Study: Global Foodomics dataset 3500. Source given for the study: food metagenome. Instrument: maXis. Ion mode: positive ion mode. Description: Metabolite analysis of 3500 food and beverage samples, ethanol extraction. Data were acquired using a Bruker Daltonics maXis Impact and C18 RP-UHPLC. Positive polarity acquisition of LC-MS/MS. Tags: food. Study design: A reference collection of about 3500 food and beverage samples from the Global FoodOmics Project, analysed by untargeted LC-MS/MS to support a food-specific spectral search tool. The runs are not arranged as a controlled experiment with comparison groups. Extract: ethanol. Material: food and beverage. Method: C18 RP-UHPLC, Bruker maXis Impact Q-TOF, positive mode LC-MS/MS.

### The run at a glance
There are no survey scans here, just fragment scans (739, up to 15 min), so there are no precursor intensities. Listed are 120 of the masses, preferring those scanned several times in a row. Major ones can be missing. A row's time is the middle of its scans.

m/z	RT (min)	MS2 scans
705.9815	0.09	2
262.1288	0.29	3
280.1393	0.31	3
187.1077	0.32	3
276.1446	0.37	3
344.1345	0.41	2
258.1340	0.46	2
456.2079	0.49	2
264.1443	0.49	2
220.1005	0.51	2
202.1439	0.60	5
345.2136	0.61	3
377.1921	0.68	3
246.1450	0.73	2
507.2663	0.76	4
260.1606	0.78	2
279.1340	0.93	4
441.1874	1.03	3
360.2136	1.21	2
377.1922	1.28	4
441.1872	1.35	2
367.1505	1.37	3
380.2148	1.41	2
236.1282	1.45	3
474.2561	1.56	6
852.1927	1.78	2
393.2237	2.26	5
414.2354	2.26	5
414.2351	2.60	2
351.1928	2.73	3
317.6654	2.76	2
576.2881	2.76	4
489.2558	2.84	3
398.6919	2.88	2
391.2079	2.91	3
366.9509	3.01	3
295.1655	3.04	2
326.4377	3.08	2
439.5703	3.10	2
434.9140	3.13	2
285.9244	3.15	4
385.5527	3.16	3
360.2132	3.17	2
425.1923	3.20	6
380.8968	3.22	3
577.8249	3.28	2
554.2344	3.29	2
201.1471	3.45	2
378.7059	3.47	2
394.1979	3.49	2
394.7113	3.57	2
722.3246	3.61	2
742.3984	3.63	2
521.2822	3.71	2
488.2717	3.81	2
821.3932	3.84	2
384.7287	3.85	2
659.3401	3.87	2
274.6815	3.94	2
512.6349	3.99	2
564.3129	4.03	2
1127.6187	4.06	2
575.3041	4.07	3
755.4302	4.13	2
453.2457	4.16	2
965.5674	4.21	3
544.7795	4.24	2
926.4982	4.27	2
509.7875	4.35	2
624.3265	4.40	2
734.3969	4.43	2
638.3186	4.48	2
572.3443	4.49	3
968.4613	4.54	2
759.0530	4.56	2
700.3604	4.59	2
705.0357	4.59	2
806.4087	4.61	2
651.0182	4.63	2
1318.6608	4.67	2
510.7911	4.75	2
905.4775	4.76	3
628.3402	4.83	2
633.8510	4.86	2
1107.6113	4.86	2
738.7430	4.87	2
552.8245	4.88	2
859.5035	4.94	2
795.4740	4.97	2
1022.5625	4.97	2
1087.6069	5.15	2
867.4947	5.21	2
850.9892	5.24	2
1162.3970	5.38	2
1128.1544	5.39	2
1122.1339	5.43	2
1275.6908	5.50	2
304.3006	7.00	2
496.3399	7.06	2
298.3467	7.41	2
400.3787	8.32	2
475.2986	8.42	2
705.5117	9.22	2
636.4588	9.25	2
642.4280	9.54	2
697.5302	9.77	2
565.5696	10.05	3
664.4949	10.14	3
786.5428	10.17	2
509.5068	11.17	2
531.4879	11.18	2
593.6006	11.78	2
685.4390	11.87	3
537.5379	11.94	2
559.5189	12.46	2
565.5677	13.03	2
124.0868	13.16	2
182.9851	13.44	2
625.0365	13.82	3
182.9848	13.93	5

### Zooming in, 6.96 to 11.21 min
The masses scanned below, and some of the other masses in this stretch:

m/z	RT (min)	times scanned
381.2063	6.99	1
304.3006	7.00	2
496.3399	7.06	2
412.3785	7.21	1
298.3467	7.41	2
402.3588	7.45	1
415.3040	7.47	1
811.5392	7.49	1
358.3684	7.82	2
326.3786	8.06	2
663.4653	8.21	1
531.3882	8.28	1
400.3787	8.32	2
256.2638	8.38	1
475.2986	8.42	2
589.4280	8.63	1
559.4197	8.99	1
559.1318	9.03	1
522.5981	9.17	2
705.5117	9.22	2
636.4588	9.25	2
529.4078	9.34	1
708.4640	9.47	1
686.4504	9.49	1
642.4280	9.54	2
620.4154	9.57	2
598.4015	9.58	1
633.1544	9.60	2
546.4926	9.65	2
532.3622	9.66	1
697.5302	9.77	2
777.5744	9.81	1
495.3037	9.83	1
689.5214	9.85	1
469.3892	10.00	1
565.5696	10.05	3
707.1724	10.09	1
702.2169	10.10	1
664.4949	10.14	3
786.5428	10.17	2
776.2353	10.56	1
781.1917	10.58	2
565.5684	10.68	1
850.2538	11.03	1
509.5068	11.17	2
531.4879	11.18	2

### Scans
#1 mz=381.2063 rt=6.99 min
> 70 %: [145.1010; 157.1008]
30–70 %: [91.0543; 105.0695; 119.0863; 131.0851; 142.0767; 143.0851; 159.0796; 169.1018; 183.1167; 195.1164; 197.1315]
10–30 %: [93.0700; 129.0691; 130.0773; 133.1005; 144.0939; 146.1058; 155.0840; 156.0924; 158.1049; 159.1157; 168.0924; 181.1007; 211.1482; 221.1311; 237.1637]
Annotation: Ion formula probably C24H29O4+.
Ranked candidates for C24H28O4 [M+H]+: 19% norbixin, CC(C=CC=C(C)C=CC(=O)O)=CC=CC=C(C)C=CC=C(C)C=CC(=O)O | 81% none of these
Peak formulas, by exact mass: m/z 91.0543 C7H7+ | m/z 93.0700 C7H9+ | m/z 105.0695 C8H9+ | m/z 119.0863 C9H11+ | m/z 129.0691 C10H9+ | m/z 130.0773 C10H10+• | m/z 131.0851 C10H11+ | m/z 133.1005 C10H13+ | m/z 142.0767 C11H10+• | m/z 143.0851 C11H11+ | m/z 144.0939 C11H12+• | m/z 145.1010 C11H13+ | m/z 156.0924 C12H12+• | m/z 157.1008 C12H13+ | m/z 159.0796 C11H11O+ | m/z 168.0924 C13H12+• | m/z 169.1018 C13H13+ | m/z 181.1007 C14H13+ | m/z 183.1167 C14H15+ | m/z 195.1164 C15H15+ | m/z 197.1315 C15H17+ | m/z 211.1482 C16H19+ | m/z 237.1637 C18H21+

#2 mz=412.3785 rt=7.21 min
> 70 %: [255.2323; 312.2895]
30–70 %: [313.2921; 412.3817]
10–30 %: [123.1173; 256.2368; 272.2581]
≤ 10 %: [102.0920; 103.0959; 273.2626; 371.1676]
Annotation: C25H50NO3+; most likely C25H49NO3 as [M+H]+. No structure assigned. Class: Fatty Acyls.
Ranked candidates for C25H49NO3 [M+H]+: 18% CCCCCCCCCCCCCC(=O)OCCN1C(C)(C)CC(O)CC1(C)C (in silico) | 82% none of these
Peak formulas, by exact mass: m/z 102.0920 C5H12NO+ | m/z 123.1173 C9H15+ | m/z 255.2323 C16H31O2+ | m/z 272.2581 C16H34NO2+ | m/z 312.2895 C19H38NO2+ | m/z 412.3817 C25H50NO3+ (precursor)

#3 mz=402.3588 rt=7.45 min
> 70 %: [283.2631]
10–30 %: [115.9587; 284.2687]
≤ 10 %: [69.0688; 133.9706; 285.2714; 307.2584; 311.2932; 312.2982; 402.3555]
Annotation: Ion formula C23H48NO4+; adduct and structure open. This scan alone may not settle the call.
Peak formulas, by exact mass: m/z 283.2631 C18H35O2+ | m/z 402.3555 C23H48NO4+ (precursor)

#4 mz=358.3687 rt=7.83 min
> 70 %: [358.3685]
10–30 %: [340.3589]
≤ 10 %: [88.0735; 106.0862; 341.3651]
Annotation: Ion formula C22H48NO2+; adduct and structure open. This scan alone may not settle the call.

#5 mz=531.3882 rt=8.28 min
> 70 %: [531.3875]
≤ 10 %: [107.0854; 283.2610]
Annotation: C27H56NaO8+; most likely C27H56O8 as [M+Na]+. No structure assigned. Another ion of the same compound would help confirm this.
Peak formulas, by exact mass: m/z 107.0854 C8H11+ | m/z 531.3875 C27H56NaO8+ (precursor)

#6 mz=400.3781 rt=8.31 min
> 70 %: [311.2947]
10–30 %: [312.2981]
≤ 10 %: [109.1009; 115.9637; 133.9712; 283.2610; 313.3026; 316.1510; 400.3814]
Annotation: Ion formula probably C24H50NO3+.
Ranked candidates for C24H50NO3 [M]+: 45% 2-hydroxyethyl-dimethyl-(2-octadecanoyloxyethyl)azanium, CCCCCCCCCCCCCCCCCC(=O)OCC[N+](C)(C)CCO | 55% none of these
Peak formulas, by exact mass: m/z 311.2947 C20H39O2+ | m/z 400.3814 C24H50NO3+ (precursor)

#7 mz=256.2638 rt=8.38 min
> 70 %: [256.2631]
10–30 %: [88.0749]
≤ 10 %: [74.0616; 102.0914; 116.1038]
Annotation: Tentatively Palmitamide, CCCCCCCCCCCCCCCC(N)=O or a related isomer (C16H33NO, [M+H]+).
Ranked candidates for C16H33NO [M+H]+: 34% Palmitamide, CCCCCCCCCCCCCCCC(N)=O | 66% none of these
Peak formulas, by exact mass: m/z 88.0749 C4H10NO+ | m/z 102.0914 C5H12NO+ | m/z 256.2631 C16H34NO+ (precursor)

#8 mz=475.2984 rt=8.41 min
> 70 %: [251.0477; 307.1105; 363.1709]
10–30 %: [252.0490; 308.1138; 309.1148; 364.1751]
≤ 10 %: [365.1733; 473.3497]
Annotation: C28H44O4P+; most likely C28H43O4P as [M+H]+. No structure assigned. Class: Organic phosphoric acids and derivatives.
Peak formulas, by exact mass: m/z 251.0477 C12H12O4P+ | m/z 307.1105 C16H20O4P+ | m/z 363.1709 C20H28O4P+

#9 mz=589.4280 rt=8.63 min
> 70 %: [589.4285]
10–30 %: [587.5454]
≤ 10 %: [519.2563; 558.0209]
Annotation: Ion formula probably C30H62NaO9+. Another ion of the same compound would help confirm this.

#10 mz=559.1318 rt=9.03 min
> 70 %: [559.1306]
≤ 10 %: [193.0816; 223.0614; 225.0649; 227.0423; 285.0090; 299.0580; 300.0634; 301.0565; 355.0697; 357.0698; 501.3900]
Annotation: Likely siloxane background ion. This scan alone may not settle the call.

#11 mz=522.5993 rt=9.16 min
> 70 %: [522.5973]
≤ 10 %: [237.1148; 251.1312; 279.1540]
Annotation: Ion formula probably C36H76N+. This scan alone may not settle the call.

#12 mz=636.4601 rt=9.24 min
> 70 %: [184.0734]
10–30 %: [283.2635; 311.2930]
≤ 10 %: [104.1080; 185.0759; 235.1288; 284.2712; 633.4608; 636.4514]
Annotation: Lipid: PC 25:0 (C33H66NO8P, [M+H]+).
Peak formulas, by exact mass: m/z 184.0734 C5H15NO4P+ | m/z 283.2635 C18H35O2+ | m/z 311.2930 C20H39O2+

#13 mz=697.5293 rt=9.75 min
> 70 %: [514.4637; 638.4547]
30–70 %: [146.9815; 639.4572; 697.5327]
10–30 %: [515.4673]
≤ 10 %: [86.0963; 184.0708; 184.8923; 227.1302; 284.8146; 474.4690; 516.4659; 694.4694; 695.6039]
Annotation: [M+Na]+ of SM 32:1;O2, C37H75N2O6P.
Peak formulas, by exact mass: m/z 86.0963 C5H12N+ | m/z 146.9815 C2H5NaO4P+ | m/z 697.5327 C37H75N2NaO6P+ (precursor)

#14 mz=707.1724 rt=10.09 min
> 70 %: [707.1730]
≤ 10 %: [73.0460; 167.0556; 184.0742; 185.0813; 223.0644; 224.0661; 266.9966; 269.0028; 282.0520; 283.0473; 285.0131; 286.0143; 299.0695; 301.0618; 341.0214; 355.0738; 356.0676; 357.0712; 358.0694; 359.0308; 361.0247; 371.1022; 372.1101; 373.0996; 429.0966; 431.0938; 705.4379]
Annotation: Likely siloxane background ion. This scan alone may not settle the call.

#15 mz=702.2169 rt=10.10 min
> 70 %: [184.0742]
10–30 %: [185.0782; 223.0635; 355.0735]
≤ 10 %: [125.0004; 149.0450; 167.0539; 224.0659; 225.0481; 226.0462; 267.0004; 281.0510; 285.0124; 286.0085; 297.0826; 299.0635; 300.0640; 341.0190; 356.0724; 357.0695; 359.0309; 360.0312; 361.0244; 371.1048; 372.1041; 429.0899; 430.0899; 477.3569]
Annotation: Likely siloxane background ion.

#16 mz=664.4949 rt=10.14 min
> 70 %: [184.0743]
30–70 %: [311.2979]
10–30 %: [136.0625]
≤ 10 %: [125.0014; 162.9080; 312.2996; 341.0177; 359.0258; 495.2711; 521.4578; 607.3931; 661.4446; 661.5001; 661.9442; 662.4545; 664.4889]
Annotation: Fragments are those of a phosphatidylcholine. Mass fits PC 27:0, C35H70NO8P, as [M+H]+. Only the total of carbons and double bonds is known.
Peak formulas, by exact mass: m/z 521.4578 C33H61O4+ | m/z 664.4889 C35H71NO8P+ (precursor)

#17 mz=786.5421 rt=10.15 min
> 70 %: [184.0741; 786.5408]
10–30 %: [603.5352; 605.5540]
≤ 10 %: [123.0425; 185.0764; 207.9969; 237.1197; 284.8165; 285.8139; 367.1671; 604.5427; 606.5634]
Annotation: C46H77NO7P+; most likely C46H76NO7P as [M+H]+. No structure assigned. This scan alone may not settle the call.
Peak formulas, by exact mass: m/z 184.0741 C5H15NO4P+ | m/z 367.1671 C19H28O5P+ | m/z 603.5352 C39H71O4+ | m/z 605.5540 C42H71NO+• | m/z 786.5408 C46H77NO7P+ (precursor)

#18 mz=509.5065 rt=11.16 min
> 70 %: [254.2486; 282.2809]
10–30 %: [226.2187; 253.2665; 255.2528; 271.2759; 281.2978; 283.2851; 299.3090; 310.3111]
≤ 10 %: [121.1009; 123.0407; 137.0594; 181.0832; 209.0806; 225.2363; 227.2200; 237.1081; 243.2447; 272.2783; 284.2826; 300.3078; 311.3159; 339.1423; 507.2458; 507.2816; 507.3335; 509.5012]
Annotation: Ion formula probably C32H65N2O2+. This scan alone may not settle the call.

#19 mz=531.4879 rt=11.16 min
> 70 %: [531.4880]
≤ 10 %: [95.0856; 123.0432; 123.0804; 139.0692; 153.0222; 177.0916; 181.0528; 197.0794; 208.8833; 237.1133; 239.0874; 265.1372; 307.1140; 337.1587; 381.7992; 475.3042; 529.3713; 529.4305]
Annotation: Ion formula probably C32H64N2NaO2+. Another ion of the same compound would help confirm this.

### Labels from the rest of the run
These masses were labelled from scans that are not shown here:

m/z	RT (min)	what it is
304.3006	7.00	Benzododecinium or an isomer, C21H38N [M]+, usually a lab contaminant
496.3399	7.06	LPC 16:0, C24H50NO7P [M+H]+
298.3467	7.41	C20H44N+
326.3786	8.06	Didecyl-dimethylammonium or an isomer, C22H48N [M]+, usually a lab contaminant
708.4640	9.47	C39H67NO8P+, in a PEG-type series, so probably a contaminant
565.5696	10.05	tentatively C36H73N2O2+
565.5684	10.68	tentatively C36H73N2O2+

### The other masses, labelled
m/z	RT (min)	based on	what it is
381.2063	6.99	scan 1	tentatively C24H29O4+
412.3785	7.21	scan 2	probably C25H49NO3 [M+H]+
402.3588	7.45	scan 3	probably C23H48NO4+
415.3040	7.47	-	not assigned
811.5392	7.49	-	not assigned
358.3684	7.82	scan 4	probably C22H48NO2+
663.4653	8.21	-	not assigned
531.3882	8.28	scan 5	probably C27H56O8 [M+Na]+
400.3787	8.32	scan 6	tentatively C24H50NO3+
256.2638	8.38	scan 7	tentatively Palmitamide or an isomer, C16H33NO [M+H]+, usually a lab contaminant
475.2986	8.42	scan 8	probably C28H43O4P [M+H]+
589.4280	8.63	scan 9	tentatively C30H62NaO9+
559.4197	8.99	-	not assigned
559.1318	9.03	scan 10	probably a siloxane background ion
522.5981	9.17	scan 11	tentatively C36H76N+
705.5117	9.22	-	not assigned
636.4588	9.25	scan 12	PC 25:0, C33H66NO8P [M+H]+
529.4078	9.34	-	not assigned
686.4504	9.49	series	probably a PEG-type polymer or detergent, one of a series with steps of C2H4O
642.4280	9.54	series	probably a PEG-type polymer or detergent, one of a series with steps of C2H4O
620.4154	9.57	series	probably a PEG-type polymer or detergent, one of a series with steps of C2H4O
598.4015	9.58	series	probably a PEG-type polymer or detergent, one of a series with steps of C2H4O
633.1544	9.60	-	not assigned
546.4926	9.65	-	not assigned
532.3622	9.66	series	probably a PEG-type polymer or detergent, one of a series with steps of C2H4O
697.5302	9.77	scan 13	SM 32:1;O2, C37H75N2O6P [M+Na]+
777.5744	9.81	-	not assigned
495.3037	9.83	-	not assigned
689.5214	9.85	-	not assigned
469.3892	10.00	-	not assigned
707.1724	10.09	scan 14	probably a siloxane background ion
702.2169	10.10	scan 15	probably a siloxane background ion
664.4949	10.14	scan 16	PC 27:0, C35H70NO8P [M+H]+
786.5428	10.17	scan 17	probably C46H76NO7P [M+H]+
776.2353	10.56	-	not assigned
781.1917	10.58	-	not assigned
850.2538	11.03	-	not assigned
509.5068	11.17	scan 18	tentatively C32H65N2O2+
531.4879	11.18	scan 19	tentatively C32H64N2NaO2+